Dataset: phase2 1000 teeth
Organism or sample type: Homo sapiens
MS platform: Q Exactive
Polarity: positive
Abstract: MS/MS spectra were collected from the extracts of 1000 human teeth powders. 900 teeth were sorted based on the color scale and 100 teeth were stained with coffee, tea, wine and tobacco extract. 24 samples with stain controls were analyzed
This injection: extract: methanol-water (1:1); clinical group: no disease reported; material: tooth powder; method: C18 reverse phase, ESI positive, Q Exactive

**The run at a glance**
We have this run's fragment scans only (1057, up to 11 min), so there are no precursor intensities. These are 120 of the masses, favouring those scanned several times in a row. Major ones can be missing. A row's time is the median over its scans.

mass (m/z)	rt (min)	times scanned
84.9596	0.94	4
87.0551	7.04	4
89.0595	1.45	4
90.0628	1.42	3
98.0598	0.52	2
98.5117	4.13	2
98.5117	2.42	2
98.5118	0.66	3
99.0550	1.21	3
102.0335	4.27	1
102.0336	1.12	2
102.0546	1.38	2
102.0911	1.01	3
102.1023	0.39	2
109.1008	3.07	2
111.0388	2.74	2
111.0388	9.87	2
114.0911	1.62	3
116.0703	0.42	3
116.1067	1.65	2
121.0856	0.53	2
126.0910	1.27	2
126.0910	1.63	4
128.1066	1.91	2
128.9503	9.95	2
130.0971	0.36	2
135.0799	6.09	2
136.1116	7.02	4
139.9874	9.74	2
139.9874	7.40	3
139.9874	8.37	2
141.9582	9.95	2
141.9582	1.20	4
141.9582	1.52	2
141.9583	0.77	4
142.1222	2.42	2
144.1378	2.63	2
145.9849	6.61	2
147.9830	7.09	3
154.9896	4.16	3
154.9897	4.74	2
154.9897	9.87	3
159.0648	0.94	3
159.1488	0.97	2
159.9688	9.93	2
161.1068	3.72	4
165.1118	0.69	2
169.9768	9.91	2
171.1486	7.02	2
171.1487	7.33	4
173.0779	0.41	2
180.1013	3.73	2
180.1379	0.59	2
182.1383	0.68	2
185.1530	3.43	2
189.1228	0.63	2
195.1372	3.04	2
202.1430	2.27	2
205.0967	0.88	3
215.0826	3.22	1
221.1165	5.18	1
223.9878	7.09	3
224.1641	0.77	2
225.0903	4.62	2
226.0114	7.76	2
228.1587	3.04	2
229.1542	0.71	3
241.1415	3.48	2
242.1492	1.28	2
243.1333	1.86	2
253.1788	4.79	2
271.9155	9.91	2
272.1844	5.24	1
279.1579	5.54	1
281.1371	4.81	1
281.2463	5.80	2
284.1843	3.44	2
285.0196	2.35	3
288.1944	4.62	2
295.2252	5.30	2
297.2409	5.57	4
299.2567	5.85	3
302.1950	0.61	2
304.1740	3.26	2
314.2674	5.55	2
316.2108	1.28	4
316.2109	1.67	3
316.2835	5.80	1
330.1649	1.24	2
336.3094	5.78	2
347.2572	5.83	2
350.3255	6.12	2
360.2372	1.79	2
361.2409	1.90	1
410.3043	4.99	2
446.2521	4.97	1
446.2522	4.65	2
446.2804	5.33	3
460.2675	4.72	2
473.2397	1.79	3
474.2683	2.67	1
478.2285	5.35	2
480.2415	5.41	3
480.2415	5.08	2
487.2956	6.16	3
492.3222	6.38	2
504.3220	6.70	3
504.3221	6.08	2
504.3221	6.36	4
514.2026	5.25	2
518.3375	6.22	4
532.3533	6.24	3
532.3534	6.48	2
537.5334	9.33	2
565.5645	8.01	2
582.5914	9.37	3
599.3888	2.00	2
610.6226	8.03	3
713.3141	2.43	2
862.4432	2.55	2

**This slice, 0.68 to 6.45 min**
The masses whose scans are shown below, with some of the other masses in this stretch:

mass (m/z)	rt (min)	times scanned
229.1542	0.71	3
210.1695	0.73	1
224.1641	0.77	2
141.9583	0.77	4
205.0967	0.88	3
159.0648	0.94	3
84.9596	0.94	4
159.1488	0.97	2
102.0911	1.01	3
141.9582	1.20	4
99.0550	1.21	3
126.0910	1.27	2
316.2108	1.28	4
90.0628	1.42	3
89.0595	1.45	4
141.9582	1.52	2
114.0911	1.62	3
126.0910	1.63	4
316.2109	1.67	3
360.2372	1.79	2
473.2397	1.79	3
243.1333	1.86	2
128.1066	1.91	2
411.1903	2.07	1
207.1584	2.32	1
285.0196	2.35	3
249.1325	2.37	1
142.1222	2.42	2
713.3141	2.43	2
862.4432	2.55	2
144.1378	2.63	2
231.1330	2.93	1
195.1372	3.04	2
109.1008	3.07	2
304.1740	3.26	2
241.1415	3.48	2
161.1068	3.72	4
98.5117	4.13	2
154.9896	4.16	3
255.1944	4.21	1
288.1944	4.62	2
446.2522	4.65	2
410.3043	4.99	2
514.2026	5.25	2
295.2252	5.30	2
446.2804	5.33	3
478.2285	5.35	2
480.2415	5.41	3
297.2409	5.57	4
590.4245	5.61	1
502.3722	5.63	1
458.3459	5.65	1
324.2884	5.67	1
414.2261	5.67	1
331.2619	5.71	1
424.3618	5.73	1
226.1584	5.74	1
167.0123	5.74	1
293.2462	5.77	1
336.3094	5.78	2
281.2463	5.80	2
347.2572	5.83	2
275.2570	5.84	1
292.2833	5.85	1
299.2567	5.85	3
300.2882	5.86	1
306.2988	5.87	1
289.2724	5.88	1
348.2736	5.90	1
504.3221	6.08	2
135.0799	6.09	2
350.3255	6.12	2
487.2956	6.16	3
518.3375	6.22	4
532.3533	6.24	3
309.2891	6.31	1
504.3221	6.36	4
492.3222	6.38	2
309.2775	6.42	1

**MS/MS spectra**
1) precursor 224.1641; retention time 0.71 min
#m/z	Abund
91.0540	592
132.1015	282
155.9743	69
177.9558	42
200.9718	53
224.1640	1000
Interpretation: Best ion formula, uncertain: C13H22NO2+. Class: Benzene and substituted derivatives.
Candidates for C13H22NO2 [M]+, with the chance of each:
  benzyl-ethyl-bis(2-hydroxyethyl)azanium, CC[N+](CCO)(CCO)Cc1ccccc1 0.11
  benzyl-[2-(2-hydroxyethoxy)ethyl]-dimethylazanium, C[N+](C)(CCOCCO)Cc1ccccc1 0.10
  C[N+](CCO)(CCCO)Cc1ccccc1 (in silico) 0.05
  not listed 0.74

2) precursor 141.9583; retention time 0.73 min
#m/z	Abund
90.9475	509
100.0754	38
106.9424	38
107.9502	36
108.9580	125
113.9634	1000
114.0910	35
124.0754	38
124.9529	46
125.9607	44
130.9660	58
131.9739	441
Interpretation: Likely iron adduct ion: FeC3H4NO2+.

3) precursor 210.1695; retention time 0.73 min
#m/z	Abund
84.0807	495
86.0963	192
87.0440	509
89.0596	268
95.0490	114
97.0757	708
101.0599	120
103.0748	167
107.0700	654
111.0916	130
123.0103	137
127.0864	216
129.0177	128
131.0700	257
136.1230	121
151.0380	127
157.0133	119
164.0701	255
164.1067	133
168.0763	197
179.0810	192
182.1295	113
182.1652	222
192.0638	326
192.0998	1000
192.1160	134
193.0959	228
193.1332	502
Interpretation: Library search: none. Formula: undetermined. Small ions: 111.0916 C6H11N2+, 107.0700 C4H11O3+, 97.0757 C5H9N2+.

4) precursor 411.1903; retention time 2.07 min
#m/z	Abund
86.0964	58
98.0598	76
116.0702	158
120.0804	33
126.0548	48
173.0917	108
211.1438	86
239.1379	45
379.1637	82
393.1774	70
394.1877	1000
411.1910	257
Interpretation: Likely formula C23H26N2O5 ([M+H]+, ion C23H27N2O5+).
Candidates for C23H26N2O5 [M+H]+, with the chance of each:
  Brucine N-oxide, COc1cc2c(cc1OC)C13CC[N+]4([O-])CC5=CCOC6CC(=O)N2C1C6C5CC34 0.28
  isobrucine N-oxide, COc1cc2c(cc1OC)C13CC[N+]4([O-])CC(=CCO)C(CC14)C1=CCC(=O)N2C13 0.10
  COc1cc2c(cc1OC)[N+]1([O-])C(=O)CC3OCC=C4CN5CCC26C5CC4C3C61 0.04
  not listed 0.58

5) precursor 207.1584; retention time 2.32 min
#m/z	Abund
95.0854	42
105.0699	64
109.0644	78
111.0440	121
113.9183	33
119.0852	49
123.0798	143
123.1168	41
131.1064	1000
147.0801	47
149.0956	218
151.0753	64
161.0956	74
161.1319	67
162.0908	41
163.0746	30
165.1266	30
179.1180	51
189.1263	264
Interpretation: Likely formula C10H22O4 ([M+H]+, ion C10H23O4+). Class: Organooxygen compounds.

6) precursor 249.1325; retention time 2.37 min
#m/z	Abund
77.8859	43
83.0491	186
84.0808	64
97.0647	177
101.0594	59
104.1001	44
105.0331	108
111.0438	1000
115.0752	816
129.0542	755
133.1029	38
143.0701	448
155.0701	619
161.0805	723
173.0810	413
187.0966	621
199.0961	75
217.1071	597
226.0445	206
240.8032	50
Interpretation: Likely formula C11H20O6 ([M+H]+, ion C11H21O6+).
Candidates for C11H20O6 [M+H]+, with the chance of each:
  6-O-[2-(2-hydroxyethoxy)ethyl] 1-O-methyl hexanedioate, COC(=O)CCCCC(=O)OCCOCCO (in silico) 0.13
  O=C(O)CCCCCC(=O)OCCOCCO (in silico) 0.04
  not listed 0.83

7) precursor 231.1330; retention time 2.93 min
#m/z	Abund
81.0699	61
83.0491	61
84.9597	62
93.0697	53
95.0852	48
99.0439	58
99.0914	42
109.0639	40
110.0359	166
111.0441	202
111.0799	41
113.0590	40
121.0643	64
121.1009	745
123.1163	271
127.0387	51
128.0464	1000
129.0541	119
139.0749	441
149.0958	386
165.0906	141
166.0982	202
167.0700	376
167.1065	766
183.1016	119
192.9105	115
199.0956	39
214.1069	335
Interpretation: Likely formula C10H15NO4 ([M+NH4]+, ion C10H19N2O4+).

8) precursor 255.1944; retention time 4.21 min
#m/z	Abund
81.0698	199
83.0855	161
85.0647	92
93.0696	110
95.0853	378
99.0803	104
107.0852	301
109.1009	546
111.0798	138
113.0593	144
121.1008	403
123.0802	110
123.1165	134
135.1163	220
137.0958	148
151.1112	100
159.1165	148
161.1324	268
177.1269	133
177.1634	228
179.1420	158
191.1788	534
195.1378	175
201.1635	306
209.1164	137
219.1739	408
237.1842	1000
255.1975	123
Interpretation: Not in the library, but it fragments like FA 18:2;O offset by -42.0470 = -C3H6. Likely C15H26O3, observed as [M+H]+. The formula is firmer than the structure.

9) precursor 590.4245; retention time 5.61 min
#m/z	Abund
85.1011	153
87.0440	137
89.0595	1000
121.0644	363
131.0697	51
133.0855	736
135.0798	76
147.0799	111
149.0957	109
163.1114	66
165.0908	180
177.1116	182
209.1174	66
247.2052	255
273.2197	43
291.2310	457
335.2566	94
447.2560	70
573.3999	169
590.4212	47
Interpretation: [M+NH4]+ of C31H56O9; a weak lead is CCCCCCCCCc1ccc(OCCOCCOCCOCCOCCOCCOCCOCCO)cc1 or something close to it. Class: Phenol ethers.
Candidates for C31H56O9 [M+NH4]+, with the chance of each:
  CCCCCCCCCc1ccc(OCCOCCOCCOCCOCCOCCOCCOCCO)cc1 0.30
  CCCCCCC(C)(C)c1ccc(OCCOCCOCCOCCOCCOCCOCCOCCO)cc1 0.20
  not listed 0.50

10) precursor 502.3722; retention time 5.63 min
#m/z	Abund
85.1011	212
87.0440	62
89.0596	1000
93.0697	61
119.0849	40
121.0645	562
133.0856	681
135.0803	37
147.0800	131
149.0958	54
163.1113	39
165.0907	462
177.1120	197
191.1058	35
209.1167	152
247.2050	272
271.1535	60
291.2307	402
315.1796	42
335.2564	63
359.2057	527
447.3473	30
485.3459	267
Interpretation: Likely formula C27H48O7 ([M+NH4]+, ion C27H52NO7+). Class: Benzene and substituted derivatives.
Candidates for C27H48O7 [M+NH4]+, with the chance of each:
  CCCCCCC(C)(C)c1ccc(OCCOCCOCCOCCOCCOCCO)cc1 0.21
  CCCCCCCCCc1ccc(OCCOCCOCCOCCOCCOCCO)cc1 0.14
  not listed 0.65

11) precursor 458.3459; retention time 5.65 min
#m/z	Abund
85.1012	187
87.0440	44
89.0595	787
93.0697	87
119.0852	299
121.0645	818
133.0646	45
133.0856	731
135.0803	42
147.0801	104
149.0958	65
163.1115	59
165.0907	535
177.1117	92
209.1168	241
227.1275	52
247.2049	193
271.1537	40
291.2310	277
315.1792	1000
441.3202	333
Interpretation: Likely formula C25H44O6 ([M+NH4]+, ion C25H48NO6+). Class: Benzene and substituted derivatives.
Candidates for C25H44O6 [M+NH4]+, with the chance of each:
  CCCCCCC(C)(C)c1ccc(OCCOCCOCCOCCOCCO)cc1 0.28
  CCCCCCCCCc1ccc(OCCOCCOCCOCCOCCO)cc1 0.14
  not listed 0.58

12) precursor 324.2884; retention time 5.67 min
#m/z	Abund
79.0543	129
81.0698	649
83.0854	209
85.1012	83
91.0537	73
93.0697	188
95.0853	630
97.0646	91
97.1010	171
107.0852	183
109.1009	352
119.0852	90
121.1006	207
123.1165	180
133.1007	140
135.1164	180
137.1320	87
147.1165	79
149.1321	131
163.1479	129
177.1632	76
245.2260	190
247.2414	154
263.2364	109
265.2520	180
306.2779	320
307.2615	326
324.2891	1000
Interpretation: Likely formula C20H37NO2 ([M+H]+, ion C20H38NO2+).

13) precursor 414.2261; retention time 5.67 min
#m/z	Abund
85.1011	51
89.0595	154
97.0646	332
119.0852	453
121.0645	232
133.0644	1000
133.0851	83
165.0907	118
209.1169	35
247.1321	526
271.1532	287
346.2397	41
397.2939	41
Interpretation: Likely formula C24H28O5 ([M+NH4]+, ion C24H32NO5+). Class: Benzene and substituted derivatives.

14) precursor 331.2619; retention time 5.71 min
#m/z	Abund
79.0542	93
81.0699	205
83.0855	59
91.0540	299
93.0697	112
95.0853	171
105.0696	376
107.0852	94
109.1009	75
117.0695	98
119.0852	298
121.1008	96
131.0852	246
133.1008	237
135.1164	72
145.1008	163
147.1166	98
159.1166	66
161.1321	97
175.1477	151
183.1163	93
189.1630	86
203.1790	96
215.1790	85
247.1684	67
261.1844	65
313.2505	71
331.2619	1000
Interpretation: Likely formula C22H34O2 ([M+H]+, ion C22H35O2+). Class: Fatty Acyls.

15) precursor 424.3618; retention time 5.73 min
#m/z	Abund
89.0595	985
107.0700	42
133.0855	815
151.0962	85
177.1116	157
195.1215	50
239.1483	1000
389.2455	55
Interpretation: Likely Laureth-5, CCCCCCCCCCCCOCCOCCOCCOCCOCCO or a close isomer (C22H46O6, [M+NH4]+). Class: Organooxygen compounds.
Candidates for C22H46O6 [M+NH4]+, with the chance of each:
  Laureth-5, CCCCCCCCCCCCOCCOCCOCCOCCOCCO 0.49
  CCCCCCCCCCC(C)OCCOCCOCCOCCOCCO 0.17
  CCCCCCCCCC(CC)OCCOCCOCCOCCOCCO 0.09
  CCCCCCCC(CCCC)OCCOCCOCCOCCOCCO 0.04
  not listed 0.21

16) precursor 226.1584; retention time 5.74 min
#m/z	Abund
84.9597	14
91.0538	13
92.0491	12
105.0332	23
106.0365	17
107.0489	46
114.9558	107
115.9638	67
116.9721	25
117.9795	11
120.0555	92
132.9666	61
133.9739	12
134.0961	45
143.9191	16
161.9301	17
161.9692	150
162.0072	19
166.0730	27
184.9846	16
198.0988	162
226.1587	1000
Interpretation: Best ion formula, uncertain: C16H20N+. The call may need more than this one scan.

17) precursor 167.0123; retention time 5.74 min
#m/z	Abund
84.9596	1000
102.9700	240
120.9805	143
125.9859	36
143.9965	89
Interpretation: Likely inorganic or metal-containing ion.

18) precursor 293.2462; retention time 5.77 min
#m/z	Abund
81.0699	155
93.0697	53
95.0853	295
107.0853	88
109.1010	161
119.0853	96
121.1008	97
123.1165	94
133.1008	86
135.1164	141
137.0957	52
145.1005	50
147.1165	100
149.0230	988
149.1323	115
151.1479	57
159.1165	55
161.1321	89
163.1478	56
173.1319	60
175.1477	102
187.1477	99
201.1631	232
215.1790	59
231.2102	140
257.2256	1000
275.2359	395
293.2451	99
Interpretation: Likely formula C19H32O2 ([M+H]+, ion C19H33O2+).

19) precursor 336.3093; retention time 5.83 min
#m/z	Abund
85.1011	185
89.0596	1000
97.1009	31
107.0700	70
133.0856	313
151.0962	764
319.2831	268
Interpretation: Likely Triethylene Glycol Monododecyl Ether, CCCCCCCCCCCCOCCOCCOCCO or a close isomer (C18H38O4, [M+NH4]+). Class: Organooxygen compounds.

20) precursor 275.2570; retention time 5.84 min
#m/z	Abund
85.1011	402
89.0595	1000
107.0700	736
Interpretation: Likely 2-(2-dodecoxyethoxy)ethanol, CCCCCCCCCCCCOCCOCCO or a close isomer (C16H34O3, [M+H]+). Class: Organooxygen compounds.

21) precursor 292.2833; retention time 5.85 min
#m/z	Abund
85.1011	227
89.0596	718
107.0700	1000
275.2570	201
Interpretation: Comes out with scan 20, and the two masses fit one molecule, C16H34O3, as [M+H]+ there and [M+NH4]+ here. [M+NH4]+ of C16H34O3; a weak lead is 2-(2-dodecoxyethoxy)ethanol, CCCCCCCCCCCCOCCOCCO or something close to it. Class: Organooxygen compounds.

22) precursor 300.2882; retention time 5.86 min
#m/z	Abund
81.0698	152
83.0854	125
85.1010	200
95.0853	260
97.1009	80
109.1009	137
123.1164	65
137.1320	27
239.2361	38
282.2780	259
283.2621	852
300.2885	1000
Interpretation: Likely Palmitoylethanolamide, CCCCCCCCCCCCCCCC(=O)NCCO or a close isomer (C18H37NO2, [M+H]+). Class: Organonitrogen compounds.

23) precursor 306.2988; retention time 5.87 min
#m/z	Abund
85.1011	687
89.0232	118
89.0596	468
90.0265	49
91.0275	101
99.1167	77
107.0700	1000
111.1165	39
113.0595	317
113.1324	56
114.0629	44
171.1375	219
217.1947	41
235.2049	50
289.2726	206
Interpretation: Likely formula C17H36O3 ([M+NH4]+, ion C17H40NO3+).

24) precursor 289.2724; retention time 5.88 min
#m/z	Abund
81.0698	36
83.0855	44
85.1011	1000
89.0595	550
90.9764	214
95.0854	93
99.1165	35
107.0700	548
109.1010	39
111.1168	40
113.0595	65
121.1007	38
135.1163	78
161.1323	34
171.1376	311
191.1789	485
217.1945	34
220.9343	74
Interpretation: Elutes with scan 23, and the two masses fit one molecule, C17H36O3, as [M+NH4]+ there and [M+H]+ here. That would make the ion C17H37O3+.

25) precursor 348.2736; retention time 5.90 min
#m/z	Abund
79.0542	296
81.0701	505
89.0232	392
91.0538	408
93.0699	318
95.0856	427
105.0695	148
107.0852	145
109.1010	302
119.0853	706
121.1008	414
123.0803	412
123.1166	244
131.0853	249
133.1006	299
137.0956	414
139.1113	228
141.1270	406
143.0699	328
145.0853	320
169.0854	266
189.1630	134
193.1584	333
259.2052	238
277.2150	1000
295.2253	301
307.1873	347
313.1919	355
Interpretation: Likely formula C18H34O5 ([M+NH4]+, ion C18H38NO5+).

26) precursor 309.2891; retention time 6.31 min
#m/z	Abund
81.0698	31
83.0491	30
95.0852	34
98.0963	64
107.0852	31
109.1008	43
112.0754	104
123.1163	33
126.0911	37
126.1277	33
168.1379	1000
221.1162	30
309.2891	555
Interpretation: Likely formula C19H36N2O ([M+H]+, ion C19H37N2O+).

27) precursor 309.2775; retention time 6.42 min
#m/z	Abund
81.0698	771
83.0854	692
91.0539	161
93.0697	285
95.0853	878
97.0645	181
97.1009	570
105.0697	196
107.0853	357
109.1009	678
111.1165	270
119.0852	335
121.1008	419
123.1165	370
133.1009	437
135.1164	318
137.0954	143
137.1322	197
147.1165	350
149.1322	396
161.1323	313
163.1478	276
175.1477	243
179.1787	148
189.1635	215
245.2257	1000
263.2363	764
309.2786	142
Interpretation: C20H36O2, seen as [M+H]+: FA 18:2 ethyl ester. The chain is known only by its carbons and double bonds. Belongs to fatty acid ester.

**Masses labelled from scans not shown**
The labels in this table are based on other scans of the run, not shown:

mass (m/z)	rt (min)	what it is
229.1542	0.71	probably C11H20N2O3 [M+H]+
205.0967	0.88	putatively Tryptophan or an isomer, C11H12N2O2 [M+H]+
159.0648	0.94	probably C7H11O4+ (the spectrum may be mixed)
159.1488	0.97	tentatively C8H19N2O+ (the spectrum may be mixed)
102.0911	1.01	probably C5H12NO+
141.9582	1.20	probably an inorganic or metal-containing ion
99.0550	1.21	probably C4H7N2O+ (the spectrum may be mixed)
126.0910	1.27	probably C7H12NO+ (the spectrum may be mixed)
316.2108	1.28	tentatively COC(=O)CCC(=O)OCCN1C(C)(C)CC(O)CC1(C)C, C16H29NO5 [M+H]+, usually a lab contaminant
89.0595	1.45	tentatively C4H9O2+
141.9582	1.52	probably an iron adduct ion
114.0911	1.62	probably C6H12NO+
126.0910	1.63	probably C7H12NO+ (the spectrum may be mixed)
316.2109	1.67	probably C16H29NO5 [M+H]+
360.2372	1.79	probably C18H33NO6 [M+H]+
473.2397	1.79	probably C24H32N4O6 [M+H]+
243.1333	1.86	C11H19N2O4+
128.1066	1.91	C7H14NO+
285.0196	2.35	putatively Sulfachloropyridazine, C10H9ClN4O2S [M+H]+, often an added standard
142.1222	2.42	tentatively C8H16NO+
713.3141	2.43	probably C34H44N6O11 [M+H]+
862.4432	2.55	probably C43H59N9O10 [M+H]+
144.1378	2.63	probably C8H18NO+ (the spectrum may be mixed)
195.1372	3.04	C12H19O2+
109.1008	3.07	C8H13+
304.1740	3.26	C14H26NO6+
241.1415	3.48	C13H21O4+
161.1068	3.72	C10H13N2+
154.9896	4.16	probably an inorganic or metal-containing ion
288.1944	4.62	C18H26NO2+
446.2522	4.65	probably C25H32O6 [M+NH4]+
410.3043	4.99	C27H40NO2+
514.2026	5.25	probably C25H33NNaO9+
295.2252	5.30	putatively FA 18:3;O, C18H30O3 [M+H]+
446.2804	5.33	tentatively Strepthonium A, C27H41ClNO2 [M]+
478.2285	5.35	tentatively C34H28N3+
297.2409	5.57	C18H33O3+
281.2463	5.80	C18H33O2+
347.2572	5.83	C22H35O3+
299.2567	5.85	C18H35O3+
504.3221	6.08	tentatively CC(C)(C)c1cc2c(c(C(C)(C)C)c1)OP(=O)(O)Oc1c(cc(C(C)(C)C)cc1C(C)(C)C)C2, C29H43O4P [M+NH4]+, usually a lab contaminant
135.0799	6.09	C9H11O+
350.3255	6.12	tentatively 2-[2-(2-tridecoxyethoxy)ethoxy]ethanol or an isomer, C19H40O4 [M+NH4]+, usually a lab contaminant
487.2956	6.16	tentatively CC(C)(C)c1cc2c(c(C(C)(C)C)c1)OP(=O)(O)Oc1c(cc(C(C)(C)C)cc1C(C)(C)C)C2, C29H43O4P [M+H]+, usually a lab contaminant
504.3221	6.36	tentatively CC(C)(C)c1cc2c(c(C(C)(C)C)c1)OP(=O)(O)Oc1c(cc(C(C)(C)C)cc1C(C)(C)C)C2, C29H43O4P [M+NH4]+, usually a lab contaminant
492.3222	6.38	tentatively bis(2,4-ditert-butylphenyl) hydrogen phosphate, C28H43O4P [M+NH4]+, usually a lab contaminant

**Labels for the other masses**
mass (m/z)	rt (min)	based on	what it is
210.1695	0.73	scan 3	unlabelled
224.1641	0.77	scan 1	tentatively C13H22NO2+
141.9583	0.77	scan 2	probably an iron adduct ion
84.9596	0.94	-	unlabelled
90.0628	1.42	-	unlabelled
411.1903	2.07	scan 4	probably C23H26N2O5 [M+H]+
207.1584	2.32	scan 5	probably C10H22O4 [M+H]+
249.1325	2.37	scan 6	probably C11H20O6 [M+H]+
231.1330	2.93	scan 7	probably C10H15NO4 [M+NH4]+
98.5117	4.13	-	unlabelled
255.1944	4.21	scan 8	probably C15H26O3 [M+H]+
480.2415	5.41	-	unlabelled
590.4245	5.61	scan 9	tentatively CCCCCCCCCc1ccc(OCCOCCOCCOCCOCCOCCOCCOCCO)cc1 or an isomer, C31H56O9 [M+NH4]+, usually a lab contaminant
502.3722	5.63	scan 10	probably C27H48O7 [M+NH4]+, in a PEG-type series, so probably a contaminant
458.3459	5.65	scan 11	probably C25H44O6 [M+NH4]+, in a PEG-type series, so probably a contaminant
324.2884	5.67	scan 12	probably C20H37NO2 [M+H]+
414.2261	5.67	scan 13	probably C24H28O5 [M+NH4]+
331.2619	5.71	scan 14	probably C22H34O2 [M+H]+
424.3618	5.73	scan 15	likely Laureth-5 or an isomer, C22H46O6 [M+NH4]+, usually a lab contaminant
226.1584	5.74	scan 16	tentatively C16H20N+
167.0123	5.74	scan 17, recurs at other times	probably an inorganic or metal-containing ion (perhaps background, or a peak's tail)
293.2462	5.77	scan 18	probably C19H32O2 [M+H]+
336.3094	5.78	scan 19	likely Triethylene Glycol Monododecyl Ether or an isomer, C18H38O4 [M+NH4]+, usually a lab contaminant
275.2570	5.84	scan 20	likely 2-(2-dodecoxyethoxy)ethanol or an isomer, C16H34O3 [M+H]+, usually a lab contaminant
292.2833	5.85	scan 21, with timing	probably [M+NH4]+ of the molecule that gives 275.2570 (likely 2-(2-dodecoxyethoxy)ethanol or an isomer), usually a lab contaminant
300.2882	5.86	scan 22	likely Palmitoylethanolamide or an isomer, C18H37NO2 [M+H]+
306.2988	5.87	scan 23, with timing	probably [M+NH4]+ of the molecule that gives 289.2724 (C17H36O3)
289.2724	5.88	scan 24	probably C17H36O3 [M+H]+
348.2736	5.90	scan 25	probably C18H34O5 [M+NH4]+
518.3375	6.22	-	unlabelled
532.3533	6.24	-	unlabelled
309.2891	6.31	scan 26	probably C19H36N2O [M+H]+
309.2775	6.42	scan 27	putatively FA 18:2 ethyl ester, C20H36O2 [M+H]+

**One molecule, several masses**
- At 5.84 min, 2 masses probably come from one molecule, likely 2-(2-dodecoxyethoxy)ethanol or an isomer (C16H34O3), usually a lab contaminant: 275.2570 [M+H]+ and 292.2833 [M+NH4]+.
- At 5.88 min, 2 masses probably come from one molecule, C17H36O3: 289.2724 [M+H]+ and 306.2988 [M+NH4]+.